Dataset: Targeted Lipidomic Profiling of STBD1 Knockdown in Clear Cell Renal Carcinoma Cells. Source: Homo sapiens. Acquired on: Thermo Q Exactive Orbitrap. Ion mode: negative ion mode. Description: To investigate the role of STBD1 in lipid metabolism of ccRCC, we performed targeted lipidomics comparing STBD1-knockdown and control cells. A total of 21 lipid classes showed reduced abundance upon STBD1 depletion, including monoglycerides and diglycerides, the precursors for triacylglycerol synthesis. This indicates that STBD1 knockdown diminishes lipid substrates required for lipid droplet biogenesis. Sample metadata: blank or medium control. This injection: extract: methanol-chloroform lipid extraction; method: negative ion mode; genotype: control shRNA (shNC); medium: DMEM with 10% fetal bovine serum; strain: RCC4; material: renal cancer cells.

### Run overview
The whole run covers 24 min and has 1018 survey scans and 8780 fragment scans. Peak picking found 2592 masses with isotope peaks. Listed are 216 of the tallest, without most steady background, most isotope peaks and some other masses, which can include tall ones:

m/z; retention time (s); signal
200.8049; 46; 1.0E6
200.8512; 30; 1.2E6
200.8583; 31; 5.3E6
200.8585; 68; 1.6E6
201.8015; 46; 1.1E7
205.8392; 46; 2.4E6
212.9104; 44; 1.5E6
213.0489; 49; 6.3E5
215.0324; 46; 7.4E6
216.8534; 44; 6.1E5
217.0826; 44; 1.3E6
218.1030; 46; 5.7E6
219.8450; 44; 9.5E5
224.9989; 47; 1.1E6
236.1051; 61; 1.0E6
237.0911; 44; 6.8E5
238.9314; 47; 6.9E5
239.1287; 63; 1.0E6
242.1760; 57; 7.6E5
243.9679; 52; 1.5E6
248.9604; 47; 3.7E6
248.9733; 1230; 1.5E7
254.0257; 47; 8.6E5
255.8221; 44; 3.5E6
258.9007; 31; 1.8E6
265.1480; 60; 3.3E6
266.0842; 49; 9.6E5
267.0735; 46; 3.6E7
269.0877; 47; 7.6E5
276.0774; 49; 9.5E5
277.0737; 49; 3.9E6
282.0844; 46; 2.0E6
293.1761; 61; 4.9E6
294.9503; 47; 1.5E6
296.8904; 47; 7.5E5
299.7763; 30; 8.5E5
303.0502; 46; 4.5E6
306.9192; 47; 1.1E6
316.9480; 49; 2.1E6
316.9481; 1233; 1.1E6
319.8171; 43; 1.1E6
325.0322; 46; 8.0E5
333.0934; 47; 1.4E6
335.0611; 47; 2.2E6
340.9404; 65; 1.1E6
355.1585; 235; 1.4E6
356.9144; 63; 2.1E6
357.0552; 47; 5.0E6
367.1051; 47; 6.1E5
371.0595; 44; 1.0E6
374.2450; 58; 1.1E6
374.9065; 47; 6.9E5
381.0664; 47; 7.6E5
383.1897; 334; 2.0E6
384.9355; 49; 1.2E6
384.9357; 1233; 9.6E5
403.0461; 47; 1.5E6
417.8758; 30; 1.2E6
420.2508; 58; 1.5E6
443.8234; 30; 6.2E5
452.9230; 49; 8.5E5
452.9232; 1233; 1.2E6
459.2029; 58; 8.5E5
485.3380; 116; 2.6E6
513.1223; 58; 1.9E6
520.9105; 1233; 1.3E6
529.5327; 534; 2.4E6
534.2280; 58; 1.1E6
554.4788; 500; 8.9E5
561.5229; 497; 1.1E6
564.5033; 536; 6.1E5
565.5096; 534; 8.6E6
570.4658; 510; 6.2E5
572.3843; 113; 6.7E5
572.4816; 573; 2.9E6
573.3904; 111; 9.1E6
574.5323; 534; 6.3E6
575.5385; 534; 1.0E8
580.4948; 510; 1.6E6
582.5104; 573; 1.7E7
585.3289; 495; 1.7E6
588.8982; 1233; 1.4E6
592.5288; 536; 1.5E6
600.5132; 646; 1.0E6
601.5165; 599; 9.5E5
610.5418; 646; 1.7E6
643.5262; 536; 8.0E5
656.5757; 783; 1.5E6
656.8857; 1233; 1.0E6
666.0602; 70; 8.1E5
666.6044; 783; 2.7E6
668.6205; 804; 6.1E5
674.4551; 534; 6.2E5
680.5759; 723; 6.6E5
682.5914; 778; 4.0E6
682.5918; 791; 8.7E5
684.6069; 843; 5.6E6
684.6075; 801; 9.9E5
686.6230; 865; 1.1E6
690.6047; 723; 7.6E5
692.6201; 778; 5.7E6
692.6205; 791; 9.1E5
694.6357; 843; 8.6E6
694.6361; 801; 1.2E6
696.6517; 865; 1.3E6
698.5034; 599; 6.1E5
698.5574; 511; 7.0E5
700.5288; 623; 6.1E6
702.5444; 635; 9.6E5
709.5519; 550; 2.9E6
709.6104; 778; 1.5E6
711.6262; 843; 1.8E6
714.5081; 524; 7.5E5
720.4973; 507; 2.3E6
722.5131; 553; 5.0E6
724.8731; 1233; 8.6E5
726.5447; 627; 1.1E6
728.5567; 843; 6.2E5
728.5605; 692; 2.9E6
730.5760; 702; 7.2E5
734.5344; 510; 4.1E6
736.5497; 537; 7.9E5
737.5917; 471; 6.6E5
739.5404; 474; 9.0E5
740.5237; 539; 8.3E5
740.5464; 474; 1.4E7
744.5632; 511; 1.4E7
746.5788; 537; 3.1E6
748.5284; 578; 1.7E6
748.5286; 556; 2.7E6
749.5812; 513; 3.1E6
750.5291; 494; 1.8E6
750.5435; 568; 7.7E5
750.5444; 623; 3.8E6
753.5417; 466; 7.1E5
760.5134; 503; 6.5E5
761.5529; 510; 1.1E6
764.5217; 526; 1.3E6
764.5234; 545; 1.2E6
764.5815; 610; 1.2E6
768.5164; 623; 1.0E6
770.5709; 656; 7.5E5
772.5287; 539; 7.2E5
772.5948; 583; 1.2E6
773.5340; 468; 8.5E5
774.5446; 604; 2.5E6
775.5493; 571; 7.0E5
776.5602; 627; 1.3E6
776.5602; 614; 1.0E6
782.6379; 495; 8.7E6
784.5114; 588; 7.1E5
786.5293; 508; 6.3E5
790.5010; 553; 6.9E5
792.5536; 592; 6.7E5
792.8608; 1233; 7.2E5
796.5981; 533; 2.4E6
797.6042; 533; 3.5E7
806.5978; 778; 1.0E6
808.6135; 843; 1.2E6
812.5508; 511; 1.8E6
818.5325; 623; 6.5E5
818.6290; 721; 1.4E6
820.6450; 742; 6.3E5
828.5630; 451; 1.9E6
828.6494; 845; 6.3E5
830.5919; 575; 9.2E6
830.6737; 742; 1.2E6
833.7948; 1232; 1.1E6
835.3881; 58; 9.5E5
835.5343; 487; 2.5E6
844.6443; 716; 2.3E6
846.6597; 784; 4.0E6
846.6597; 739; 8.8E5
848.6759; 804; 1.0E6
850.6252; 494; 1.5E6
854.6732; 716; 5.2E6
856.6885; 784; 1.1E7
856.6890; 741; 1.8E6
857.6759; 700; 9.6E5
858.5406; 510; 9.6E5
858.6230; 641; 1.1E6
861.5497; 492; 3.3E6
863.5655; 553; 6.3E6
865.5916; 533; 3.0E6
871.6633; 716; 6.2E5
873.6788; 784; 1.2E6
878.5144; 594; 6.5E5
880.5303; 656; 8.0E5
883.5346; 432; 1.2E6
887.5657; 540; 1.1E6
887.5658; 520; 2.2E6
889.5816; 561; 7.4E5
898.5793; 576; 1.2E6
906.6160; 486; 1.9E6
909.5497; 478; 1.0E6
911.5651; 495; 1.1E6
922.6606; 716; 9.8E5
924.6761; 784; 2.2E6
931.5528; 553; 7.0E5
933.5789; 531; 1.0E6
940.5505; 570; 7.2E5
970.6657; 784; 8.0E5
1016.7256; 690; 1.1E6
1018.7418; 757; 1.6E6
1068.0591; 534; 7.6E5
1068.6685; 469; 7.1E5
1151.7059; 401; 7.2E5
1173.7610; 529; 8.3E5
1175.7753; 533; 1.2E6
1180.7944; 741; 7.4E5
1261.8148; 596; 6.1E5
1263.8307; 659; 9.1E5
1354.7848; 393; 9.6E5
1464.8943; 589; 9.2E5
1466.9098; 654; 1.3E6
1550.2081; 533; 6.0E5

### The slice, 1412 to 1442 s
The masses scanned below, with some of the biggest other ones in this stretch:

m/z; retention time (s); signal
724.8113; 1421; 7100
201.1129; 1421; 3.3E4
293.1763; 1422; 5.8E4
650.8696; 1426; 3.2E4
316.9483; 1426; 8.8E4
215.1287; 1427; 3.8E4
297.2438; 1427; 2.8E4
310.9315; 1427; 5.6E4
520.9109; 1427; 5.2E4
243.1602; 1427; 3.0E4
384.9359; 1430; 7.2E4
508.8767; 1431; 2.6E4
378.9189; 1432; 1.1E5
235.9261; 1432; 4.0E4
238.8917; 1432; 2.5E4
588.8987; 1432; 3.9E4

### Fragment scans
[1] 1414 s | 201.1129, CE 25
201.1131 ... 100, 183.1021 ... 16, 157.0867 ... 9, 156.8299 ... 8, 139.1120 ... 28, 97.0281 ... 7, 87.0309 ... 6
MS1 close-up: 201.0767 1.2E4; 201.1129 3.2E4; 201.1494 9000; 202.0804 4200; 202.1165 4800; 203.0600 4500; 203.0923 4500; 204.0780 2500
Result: Composition C10H17O4-; not identified further. Estimated probability 0.91.

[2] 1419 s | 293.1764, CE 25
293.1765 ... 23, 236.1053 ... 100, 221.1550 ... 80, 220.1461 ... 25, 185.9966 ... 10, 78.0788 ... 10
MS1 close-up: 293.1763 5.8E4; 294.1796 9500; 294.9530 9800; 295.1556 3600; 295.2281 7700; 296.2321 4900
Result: Ion C17H25O4-, likely [M-H]- of C17H26O4; structure open. Estimated probability 0.98.
Possible structures for C17H26O4 [M-H]- (probability): CC(C)(C)C1=CC(O)(CCC(=O)O)C=C(C(C)(C)C)C1=O (0.36); CCOC(=O)C1=CC(O)(C(C)(C)C)C(=O)C(C(C)(C)C)=C1 (0.04); (3,5-ditert-butyl-4-hydroxyphenyl) 3-hydroxypropanoate, CC(C)(C)c1cc(OC(=O)CCO)cc(C(C)(C)C)c1O (0.04); other (0.56)

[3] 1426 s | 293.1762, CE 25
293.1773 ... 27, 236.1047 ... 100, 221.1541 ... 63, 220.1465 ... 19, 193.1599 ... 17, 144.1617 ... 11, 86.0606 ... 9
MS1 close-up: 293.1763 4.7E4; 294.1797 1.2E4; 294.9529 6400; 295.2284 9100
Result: Ion C17H25O4-, likely [M-H]- of C17H26O4; structure open. Estimated probability 0.97.
Possible structures for C17H26O4 [M-H]- (probability): CC(C)(C)C1=CC(O)(CCC(=O)O)C=C(C(C)(C)C)C1=O (0.36); CCOC(=O)C1=CC(O)(C(C)(C)C)C(=O)C(C(C)(C)C)=C1 (0.04); (3,5-ditert-butyl-4-hydroxyphenyl) 3-hydroxypropanoate, CC(C)(C)c1cc(OC(=O)CCO)cc(C(C)(C)C)c1O (0.04); other (0.56)

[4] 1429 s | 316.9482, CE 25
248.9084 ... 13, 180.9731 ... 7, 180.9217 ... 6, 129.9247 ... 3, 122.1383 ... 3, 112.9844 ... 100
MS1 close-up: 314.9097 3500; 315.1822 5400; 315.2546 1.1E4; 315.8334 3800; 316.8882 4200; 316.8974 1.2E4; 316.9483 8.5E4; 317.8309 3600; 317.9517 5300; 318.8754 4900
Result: Reads as inorganic or metal-containing ion. Estimated probability 0.80.

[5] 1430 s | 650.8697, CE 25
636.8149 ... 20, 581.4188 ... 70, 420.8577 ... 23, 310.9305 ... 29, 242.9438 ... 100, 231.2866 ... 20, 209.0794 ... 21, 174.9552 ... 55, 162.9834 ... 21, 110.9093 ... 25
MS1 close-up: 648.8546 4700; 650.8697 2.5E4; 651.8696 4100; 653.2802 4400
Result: Reads as inorganic or metal-containing ion. Estimated probability 0.65.

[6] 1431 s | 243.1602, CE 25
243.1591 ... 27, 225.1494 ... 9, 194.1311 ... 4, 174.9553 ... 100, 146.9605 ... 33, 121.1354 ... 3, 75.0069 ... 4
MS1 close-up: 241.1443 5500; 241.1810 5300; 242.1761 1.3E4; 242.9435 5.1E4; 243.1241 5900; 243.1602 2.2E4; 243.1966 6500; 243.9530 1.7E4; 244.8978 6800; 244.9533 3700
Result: Ion formula probably C13H23O4-. Some main peaks are unassigned, so the spectrum may be mixed. The spectrum may be mixed.

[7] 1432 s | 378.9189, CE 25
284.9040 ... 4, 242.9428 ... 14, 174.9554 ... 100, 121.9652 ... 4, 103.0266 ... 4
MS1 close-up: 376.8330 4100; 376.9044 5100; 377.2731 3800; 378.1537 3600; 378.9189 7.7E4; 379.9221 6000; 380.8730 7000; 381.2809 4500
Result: Reads as inorganic or metal-containing ion. Estimated probability 0.65.

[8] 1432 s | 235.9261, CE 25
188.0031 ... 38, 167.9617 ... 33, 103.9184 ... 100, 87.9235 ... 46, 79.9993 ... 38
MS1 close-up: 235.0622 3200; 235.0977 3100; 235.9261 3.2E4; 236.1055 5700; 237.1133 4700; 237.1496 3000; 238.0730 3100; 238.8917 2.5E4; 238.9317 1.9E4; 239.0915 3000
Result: Reads as inorganic or metal-containing ion. Estimated probability 0.65.

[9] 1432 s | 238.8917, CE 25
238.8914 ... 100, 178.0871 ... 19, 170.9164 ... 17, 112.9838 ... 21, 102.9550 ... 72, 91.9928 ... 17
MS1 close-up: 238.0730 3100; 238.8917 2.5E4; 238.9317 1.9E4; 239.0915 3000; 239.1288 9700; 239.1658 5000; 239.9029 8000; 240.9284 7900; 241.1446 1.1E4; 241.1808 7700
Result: Reads as inorganic or metal-containing ion. Estimated probability 0.65. The spectrum may be mixed.

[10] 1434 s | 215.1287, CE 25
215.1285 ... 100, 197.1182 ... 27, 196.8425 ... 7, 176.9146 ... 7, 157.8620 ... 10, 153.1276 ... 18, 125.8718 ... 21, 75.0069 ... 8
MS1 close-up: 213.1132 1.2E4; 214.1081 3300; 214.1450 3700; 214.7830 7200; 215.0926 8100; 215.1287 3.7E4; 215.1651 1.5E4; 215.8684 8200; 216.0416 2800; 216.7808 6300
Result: Neutral losses: H2O to 197.1182. Composition C11H19O4-; not identified further. A better scan would help confirm this.

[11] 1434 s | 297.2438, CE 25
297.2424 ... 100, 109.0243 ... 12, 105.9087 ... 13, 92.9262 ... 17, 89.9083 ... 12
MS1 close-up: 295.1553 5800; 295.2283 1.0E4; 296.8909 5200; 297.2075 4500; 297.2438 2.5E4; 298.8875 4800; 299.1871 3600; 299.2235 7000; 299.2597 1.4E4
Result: Ion formula probably C18H33O3-.

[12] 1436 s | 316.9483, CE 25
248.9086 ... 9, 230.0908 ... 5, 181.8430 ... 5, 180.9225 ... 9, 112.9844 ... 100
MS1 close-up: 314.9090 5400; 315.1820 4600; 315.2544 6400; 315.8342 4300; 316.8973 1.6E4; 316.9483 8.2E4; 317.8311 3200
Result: Reads as inorganic or metal-containing ion. Estimated probability 0.80.

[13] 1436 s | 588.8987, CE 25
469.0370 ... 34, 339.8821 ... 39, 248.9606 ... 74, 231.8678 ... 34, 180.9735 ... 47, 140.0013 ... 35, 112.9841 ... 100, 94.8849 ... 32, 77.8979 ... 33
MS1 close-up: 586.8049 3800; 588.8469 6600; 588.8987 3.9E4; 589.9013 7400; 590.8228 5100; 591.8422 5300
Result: Reads as inorganic or metal-containing ion. Estimated probability 0.65.

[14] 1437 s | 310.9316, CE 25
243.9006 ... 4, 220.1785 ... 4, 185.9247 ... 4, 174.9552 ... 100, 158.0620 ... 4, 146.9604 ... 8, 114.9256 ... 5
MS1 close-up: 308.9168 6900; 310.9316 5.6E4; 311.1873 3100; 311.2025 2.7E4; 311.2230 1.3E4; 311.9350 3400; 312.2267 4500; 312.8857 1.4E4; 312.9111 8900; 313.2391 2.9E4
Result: Reads as inorganic or metal-containing ion. Estimated probability 0.65.

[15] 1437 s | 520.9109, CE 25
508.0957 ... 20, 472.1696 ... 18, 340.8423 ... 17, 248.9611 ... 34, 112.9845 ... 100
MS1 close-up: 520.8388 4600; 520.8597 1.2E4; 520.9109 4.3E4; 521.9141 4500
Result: Reads as inorganic or metal-containing ion. Estimated probability 0.65.

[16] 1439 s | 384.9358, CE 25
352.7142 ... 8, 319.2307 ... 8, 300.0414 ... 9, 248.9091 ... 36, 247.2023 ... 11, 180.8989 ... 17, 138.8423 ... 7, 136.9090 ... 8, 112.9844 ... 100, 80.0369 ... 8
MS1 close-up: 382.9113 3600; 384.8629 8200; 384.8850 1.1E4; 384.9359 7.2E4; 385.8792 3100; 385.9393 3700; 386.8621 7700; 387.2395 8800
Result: Reads as inorganic or metal-containing ion. A better scan would help confirm this. Estimated probability 0.78.

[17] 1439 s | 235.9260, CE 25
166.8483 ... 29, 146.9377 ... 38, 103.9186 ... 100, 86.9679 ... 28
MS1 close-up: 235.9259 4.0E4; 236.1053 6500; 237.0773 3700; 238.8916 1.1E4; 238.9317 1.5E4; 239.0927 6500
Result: Reads as inorganic or metal-containing ion. Estimated probability 0.65.

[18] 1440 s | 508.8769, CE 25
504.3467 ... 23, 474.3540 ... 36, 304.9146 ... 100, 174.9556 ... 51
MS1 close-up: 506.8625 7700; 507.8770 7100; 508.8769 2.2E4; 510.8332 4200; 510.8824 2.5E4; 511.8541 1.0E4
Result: Reads as inorganic or metal-containing ion. Estimated probability 0.65.

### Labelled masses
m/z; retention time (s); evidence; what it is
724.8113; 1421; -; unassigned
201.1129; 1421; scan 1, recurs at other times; C10H17O4- (perhaps background, or a peak's tail)
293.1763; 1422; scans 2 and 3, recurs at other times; probably C17H26O4 [M-H]- (perhaps background, or a peak's tail)
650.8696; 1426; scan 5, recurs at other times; probably an inorganic or metal-containing ion (perhaps background, or a peak's tail)
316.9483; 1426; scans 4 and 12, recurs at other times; probably an inorganic or metal-containing ion (perhaps background, or a peak's tail)
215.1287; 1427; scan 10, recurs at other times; probably C11H19O4- (perhaps background, or a peak's tail)
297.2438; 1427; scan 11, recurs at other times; tentatively C18H33O3- (perhaps background, or a peak's tail)
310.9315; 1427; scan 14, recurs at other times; probably an inorganic or metal-containing ion (perhaps background, or a peak's tail)
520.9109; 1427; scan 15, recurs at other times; probably an inorganic or metal-containing ion (perhaps background, or a peak's tail)
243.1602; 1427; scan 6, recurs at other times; tentatively C13H23O4- (the spectrum may be mixed) (perhaps background, or a peak's tail)
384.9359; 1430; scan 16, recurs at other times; probably an inorganic or metal-containing ion (perhaps background, or a peak's tail)
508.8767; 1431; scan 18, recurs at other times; probably an inorganic or metal-containing ion (perhaps background, or a peak's tail)
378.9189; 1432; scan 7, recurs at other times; probably an inorganic or metal-containing ion (perhaps background, or a peak's tail)
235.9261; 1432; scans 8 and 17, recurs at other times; probably an inorganic or metal-containing ion (perhaps background, or a peak's tail)
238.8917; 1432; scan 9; probably an inorganic or metal-containing ion
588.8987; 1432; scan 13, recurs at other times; probably an inorganic or metal-containing ion (perhaps background, or a peak's tail)